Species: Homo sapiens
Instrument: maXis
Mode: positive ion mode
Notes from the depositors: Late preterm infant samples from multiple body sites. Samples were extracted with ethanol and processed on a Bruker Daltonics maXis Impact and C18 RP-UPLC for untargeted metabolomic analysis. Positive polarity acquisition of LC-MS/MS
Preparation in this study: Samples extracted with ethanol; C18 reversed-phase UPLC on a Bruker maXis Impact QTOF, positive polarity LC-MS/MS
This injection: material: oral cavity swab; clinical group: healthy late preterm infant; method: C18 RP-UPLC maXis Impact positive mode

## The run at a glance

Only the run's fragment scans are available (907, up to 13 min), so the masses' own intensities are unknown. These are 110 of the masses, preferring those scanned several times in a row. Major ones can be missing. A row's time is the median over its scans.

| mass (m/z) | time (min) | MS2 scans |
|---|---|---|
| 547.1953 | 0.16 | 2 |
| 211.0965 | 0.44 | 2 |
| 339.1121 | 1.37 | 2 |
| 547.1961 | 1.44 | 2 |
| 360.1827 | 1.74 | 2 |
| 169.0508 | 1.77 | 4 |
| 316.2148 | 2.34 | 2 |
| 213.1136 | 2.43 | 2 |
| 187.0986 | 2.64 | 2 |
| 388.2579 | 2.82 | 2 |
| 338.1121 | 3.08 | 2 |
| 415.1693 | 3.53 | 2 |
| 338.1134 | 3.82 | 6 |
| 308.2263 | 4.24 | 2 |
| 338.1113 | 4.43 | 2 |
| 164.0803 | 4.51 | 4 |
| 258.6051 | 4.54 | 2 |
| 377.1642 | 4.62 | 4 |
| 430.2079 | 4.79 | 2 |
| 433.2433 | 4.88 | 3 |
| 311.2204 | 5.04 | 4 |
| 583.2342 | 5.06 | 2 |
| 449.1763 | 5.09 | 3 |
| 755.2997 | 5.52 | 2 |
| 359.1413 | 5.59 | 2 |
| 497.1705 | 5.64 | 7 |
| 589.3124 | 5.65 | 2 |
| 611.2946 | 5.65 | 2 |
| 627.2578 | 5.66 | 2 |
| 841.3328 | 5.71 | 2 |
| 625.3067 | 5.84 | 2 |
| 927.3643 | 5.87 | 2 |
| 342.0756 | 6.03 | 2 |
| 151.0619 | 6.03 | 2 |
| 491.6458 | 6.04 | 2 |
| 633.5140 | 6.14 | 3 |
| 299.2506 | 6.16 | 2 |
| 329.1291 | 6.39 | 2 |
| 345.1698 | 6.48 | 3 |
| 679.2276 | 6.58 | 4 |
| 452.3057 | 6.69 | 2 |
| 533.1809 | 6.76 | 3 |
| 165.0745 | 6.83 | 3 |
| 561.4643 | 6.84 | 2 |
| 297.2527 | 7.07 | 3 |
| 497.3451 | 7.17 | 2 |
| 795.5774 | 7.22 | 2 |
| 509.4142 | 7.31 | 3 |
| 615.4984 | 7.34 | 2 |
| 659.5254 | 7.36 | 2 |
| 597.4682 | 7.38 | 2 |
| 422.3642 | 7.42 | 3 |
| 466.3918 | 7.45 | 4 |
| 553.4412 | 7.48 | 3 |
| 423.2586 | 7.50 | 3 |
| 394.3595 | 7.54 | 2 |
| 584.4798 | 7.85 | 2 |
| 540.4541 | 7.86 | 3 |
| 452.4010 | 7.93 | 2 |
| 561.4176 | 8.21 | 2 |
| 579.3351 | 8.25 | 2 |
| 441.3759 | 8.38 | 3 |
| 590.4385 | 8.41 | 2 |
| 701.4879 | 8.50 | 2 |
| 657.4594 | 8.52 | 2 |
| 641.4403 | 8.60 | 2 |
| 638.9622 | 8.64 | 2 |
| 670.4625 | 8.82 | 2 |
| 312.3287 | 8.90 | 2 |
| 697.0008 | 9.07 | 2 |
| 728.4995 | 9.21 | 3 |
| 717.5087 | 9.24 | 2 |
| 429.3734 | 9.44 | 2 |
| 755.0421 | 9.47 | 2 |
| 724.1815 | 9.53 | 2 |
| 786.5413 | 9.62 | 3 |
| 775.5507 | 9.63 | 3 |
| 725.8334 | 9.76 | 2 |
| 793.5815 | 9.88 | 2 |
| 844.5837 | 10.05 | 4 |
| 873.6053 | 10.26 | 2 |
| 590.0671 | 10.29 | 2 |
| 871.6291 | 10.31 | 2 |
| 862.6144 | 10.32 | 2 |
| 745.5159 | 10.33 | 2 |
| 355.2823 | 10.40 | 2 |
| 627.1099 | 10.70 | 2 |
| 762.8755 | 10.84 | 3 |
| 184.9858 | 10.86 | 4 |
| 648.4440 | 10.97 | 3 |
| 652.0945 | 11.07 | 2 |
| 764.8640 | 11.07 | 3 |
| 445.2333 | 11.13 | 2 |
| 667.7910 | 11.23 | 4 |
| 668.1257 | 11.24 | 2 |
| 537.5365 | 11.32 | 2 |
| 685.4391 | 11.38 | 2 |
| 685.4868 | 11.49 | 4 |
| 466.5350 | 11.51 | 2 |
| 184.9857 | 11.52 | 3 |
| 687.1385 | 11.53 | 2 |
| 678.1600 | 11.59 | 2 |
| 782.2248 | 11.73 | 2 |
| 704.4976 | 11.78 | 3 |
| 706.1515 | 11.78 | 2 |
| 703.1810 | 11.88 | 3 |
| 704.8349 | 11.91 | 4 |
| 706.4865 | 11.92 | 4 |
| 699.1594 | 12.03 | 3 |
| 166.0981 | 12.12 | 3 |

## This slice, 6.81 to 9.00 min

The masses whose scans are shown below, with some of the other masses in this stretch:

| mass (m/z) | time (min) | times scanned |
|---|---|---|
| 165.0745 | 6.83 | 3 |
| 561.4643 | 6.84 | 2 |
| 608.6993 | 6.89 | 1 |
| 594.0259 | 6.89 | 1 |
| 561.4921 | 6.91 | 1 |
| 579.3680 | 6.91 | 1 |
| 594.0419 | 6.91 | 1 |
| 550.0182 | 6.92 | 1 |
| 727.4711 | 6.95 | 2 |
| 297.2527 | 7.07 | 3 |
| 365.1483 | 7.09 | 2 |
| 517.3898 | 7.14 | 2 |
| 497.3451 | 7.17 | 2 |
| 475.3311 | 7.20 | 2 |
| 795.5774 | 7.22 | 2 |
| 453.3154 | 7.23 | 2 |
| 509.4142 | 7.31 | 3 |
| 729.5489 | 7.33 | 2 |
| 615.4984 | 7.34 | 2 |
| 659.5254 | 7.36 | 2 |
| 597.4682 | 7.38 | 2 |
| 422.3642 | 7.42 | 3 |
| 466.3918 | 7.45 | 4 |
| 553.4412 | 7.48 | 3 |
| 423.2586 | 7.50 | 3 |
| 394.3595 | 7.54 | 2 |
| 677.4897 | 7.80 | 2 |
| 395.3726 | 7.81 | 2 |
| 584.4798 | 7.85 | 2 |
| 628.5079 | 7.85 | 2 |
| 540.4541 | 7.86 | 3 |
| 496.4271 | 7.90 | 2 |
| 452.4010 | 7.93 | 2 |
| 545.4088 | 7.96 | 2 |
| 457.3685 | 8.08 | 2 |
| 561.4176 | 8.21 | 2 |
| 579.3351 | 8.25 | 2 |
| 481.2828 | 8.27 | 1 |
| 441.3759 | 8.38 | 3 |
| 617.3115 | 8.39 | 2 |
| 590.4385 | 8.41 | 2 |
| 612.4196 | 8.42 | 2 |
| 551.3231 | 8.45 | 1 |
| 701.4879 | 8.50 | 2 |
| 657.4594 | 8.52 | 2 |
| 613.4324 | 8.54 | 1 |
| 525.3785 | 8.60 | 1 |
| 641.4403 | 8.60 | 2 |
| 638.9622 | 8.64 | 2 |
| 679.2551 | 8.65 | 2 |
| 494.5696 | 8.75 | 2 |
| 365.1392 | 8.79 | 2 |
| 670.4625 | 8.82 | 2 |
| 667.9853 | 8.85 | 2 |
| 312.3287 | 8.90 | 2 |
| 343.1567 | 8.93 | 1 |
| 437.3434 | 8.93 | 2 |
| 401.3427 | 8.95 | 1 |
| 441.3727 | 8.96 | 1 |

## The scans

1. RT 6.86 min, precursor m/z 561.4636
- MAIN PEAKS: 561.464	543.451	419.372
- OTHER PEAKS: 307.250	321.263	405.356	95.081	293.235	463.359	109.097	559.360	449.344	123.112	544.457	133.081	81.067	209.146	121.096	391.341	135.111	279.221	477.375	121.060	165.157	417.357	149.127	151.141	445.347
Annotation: Losses from the precursor: H2O to 543.451. No formula scored well. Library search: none.

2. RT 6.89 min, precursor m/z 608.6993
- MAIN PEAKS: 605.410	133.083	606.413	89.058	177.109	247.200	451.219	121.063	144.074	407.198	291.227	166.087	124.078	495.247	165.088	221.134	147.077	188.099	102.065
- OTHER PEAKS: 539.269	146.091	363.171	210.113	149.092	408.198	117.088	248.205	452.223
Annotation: Small ions: 146.091 C5H12N3O2+, 89.058 C4H9O2+. No formula scored well. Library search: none.

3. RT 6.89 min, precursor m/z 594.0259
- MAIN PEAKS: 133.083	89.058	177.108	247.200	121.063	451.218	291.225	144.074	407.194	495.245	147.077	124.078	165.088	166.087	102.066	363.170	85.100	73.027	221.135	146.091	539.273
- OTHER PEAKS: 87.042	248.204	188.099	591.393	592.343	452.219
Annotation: Small ions: 85.100 C6H13+, 73.027 C3H5O2+. No formula scored well. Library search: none.

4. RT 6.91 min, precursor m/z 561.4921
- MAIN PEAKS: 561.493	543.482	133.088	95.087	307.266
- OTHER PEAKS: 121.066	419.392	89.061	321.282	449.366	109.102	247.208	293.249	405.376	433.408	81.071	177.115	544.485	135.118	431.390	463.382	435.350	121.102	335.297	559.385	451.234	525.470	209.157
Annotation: Losses from the precursor: H2O to 543.482, 2 H2O to 525.470. The ion is C36H65O4+. A better scan would help confirm this.

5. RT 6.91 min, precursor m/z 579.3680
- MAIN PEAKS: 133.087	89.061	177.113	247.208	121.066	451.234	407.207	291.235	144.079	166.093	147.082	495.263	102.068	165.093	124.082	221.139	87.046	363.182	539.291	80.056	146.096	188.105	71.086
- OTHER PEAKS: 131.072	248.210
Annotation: Small ions: 89.061 C4H9O2+, 87.046 C4H7O2+, 71.086 C5H11+. No formula scored well. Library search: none.

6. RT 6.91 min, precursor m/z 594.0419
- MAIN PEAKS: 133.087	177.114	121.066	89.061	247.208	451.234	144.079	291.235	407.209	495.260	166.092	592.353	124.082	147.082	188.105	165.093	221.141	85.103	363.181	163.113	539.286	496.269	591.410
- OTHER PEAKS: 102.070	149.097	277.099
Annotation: Small ions: 89.061 C4H9O2+, 85.103 C6H13+. No formula scored well. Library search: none.

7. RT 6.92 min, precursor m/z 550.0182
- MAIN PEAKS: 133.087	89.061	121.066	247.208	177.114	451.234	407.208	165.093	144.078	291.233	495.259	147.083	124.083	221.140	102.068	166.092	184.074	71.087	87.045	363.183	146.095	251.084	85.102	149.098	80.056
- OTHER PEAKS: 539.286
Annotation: Small ions: 89.061 C4H9O2+, 87.045 C4H7O2+, 85.102 C6H13+, 71.087 C5H11+. No formula scored well. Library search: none.

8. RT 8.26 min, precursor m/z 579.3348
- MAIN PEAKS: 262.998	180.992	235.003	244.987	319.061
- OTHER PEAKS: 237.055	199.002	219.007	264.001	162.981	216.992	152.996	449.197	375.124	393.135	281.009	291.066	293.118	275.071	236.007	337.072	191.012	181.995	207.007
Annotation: Tentative composition C28H52O10P+. A better scan would help confirm this.

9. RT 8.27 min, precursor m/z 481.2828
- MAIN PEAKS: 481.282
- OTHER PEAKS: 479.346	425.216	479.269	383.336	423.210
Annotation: Tentative composition C32H37N2O2+. A better scan would help confirm this.

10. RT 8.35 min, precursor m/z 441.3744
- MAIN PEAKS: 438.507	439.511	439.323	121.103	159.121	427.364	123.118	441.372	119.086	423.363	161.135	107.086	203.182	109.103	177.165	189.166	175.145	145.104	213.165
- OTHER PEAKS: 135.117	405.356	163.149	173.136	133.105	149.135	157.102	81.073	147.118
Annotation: Losses from the precursor: H2O to 423.363. The ion is C30H49O2+. A better scan would help confirm this. Some main peaks are unassigned, so the spectrum may be mixed.

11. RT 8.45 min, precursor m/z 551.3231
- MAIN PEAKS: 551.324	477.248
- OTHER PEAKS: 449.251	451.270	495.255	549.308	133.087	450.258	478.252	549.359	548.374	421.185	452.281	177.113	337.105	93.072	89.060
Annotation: Tentative composition C33H44FN2O4+. A better scan would help confirm this.
Candidates for C33H43FN2O4 [M+H]+, with the chance of each:
Cc1nc2c(cc(C3CCC(C)(C)CC3)n2C)c(-c2cc(F)c3c(c2C)CCCO3)c1C(OC(C)(C)C)C(=O)O (27%)
other (73%)

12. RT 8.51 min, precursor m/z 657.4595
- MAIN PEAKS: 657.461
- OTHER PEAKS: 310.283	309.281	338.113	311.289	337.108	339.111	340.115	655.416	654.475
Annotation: The ion is C34H66NaO10+. Another ion of the same compound would help confirm this.

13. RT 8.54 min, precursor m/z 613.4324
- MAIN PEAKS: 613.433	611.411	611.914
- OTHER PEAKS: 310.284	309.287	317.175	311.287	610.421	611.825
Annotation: The ion is C32H62NaO9+. Another ion of the same compound would help confirm this.

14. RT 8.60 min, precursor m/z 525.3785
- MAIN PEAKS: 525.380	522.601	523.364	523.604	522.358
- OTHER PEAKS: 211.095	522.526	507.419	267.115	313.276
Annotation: Tentative composition C28H54NaO7+. A better scan would help confirm this.

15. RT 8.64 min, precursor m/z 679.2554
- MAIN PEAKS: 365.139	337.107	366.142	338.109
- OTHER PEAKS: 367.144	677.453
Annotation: Ranked ion formulas (unconfirmed): C40H39O10+, score 0.20. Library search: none.

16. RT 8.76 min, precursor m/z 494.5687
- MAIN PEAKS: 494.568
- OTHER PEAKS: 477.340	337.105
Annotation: The ion is C34H72N+. A better scan would help confirm this.

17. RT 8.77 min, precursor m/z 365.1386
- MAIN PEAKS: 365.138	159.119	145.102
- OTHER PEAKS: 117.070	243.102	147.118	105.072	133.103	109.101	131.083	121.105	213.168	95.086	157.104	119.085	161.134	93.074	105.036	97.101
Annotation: Tentative composition C22H21O5+.

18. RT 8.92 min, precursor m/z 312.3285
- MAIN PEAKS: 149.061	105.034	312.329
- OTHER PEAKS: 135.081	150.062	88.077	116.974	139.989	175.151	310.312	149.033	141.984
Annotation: The ion is C20H42NO+. A better scan would help confirm this. Some main peaks are unassigned, so the spectrum may be mixed.

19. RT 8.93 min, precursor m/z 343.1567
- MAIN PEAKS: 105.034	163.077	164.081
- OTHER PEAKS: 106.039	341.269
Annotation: Tentatively Di(propylene glycol) dibenzoate, CC(COCC(C)OC(=O)c1ccccc1)OC(=O)c1ccccc1 (C20H22O5, [M+H]+). Class: Benzene and substituted derivatives.
Candidates for C20H22O5 [M+H]+, with the chance of each:
Di(propylene glycol) dibenzoate, CC(COCC(C)OC(=O)c1ccccc1)OC(=O)c1ccccc1 (61%)
2-(2-benzoyloxypropoxy)propyl benzoate, CC(COC(=O)c1ccccc1)OCC(C)OC(=O)c1ccccc1 (11%)
3-(3-benzoyloxypropoxy)propyl benzoate, O=C(OCCCOCCCOC(=O)c1ccccc1)c1ccccc1 (10%)
2-(1-benzoyloxypropan-2-yloxy)propyl benzoate, CC(COC(=O)c1ccccc1)OC(C)COC(=O)c1ccccc1 (9%)
other (9%)

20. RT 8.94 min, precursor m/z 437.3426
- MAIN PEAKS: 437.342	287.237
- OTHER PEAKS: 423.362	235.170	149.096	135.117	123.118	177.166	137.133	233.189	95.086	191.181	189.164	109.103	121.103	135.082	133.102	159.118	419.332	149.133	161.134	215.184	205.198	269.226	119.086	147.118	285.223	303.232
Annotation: Losses from the precursor: H2O to 419.332. Ion C30H45O2+, likely [M+H]+ of C30H44O2; structure open. A better scan would help confirm this.
Candidates for C30H44O2 [M+H]+, with the chance of each:
CC1CCC2(C)CCC3(C)C(=CC(=O)C4C5(C)C=CC(=O)C(C)(C)C5CCC43C)C2C1C (in silico) (9%)
CC1(C)CCC2(C)CCC3(C)C(=CC(=O)C4C5(C)C=CC(=O)C(C)(C)C5CCC43C)C2C1 (in silico) (9%)
other (82%)

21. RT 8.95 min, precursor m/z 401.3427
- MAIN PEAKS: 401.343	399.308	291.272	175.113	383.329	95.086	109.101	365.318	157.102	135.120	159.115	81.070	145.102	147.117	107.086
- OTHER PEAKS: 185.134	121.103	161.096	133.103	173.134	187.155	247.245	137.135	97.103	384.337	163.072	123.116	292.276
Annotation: Ion C27H45O2+, likely [M+H]+ of C27H44O2; structure open. Class: Steroids and steroid derivatives. A better scan would help confirm this.
Candidates for C27H44O2 [M+H]+, with the chance of each:
7-Oxocholesterol, CC(C)CCCC(C)C1CCC2C3C(=O)C=C4CC(O)CCC4(C)C3CCC12C (37%)
5.alpha.Cholest-7-ene-3.beta.ol-6-one, CC(C)CCCC(C)C1CCC2C3=CC(=O)C4CC(O)CCC4(C)C3CCC21C (7%)
C=C1CCC(O)CC1=CC=C1CC(O)CC2(C)C1CCC2C(C)CCCC(C)C (6%)
CC(C)CCCC(C)C1CCC2C3=C(C(=O)CC21C)C1(C)CCC(O)CC1CC3 (5%)
Colestolone, CC(C)CCCC(C)C1CC(=O)C2=C3CCC4CC(O)CCC4(C)C3CCC21C (5%)
other (40%)

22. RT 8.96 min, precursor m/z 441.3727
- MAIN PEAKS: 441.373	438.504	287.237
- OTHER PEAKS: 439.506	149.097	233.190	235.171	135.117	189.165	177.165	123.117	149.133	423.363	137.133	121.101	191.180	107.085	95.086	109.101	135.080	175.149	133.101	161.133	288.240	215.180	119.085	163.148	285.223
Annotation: Losses from the precursor: H2O to 423.363. The ion is C30H49O2+. Class: Prenol lipids.

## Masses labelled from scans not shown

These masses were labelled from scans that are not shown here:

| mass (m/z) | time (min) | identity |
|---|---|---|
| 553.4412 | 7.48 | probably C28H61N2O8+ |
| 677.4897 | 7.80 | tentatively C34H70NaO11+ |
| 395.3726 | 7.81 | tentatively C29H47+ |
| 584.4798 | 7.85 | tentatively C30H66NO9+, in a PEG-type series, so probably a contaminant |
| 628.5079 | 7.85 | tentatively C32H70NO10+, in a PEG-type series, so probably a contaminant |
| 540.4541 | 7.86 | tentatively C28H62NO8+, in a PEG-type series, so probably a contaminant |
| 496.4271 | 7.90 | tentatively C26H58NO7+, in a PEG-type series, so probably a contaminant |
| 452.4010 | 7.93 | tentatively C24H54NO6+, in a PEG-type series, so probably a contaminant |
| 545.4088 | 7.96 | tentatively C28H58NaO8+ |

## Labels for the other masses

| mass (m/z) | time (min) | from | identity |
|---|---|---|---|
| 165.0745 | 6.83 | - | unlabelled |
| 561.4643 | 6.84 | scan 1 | unlabelled |
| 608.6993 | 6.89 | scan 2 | unlabelled |
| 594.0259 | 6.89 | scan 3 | unlabelled |
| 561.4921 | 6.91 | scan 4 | probably C36H65O4+ |
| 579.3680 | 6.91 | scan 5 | unlabelled |
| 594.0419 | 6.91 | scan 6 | unlabelled |
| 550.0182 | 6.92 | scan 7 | unlabelled |
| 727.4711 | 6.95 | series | probably an ethoxylated polymer, in a series with steps of C2H4O |
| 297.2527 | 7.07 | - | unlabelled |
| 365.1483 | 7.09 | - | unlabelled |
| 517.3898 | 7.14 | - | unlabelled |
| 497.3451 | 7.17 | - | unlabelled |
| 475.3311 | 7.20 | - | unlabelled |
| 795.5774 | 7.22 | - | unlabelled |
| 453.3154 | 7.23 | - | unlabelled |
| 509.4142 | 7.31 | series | probably an ethoxylated polymer, in a series with steps of C2H4O |
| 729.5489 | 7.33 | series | probably an ethoxylated polymer, in a series with steps of C2H4O |
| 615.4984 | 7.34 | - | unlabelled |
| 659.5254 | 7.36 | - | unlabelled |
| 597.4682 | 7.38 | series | probably an ethoxylated polymer, in a series with steps of C2H4O |
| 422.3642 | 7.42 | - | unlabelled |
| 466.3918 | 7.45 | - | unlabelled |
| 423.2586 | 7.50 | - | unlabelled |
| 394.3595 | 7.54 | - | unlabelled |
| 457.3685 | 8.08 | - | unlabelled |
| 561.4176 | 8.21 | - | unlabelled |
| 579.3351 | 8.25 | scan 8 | tentatively C28H52O10P+ |
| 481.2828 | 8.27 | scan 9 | tentatively C32H37N2O2+ |
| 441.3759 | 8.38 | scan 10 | probably C30H49O2+ (the spectrum may be mixed) |
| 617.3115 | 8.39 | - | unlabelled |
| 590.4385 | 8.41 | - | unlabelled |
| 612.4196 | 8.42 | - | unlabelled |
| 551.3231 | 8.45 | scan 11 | tentatively C33H44FN2O4+ |
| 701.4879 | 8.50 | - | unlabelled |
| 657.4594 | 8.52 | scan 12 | probably C34H66NaO10+ |
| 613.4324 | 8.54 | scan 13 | probably C32H62NaO9+ |
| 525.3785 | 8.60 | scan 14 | tentatively C28H54NaO7+ |
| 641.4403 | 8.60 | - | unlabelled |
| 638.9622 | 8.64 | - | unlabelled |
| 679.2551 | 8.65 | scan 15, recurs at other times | unlabelled (perhaps background, or a peak's tail) |
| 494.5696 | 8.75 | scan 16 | probably C34H72N+ |
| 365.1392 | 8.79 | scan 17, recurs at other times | tentatively C22H21O5+ (perhaps background, or a peak's tail) |
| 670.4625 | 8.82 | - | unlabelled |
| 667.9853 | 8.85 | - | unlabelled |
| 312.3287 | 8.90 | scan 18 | probably C20H42NO+ (the spectrum may be mixed) |
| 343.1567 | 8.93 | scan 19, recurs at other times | tentatively Di(propylene glycol) dibenzoate, C20H22O5 [M+H]+, usually a lab contaminant (perhaps background, or a peak's tail) |
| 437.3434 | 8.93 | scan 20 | probably C30H44O2 [M+H]+ |
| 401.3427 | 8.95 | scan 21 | probably C27H44O2 [M+H]+ |
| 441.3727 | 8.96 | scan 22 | C30H49O2+ |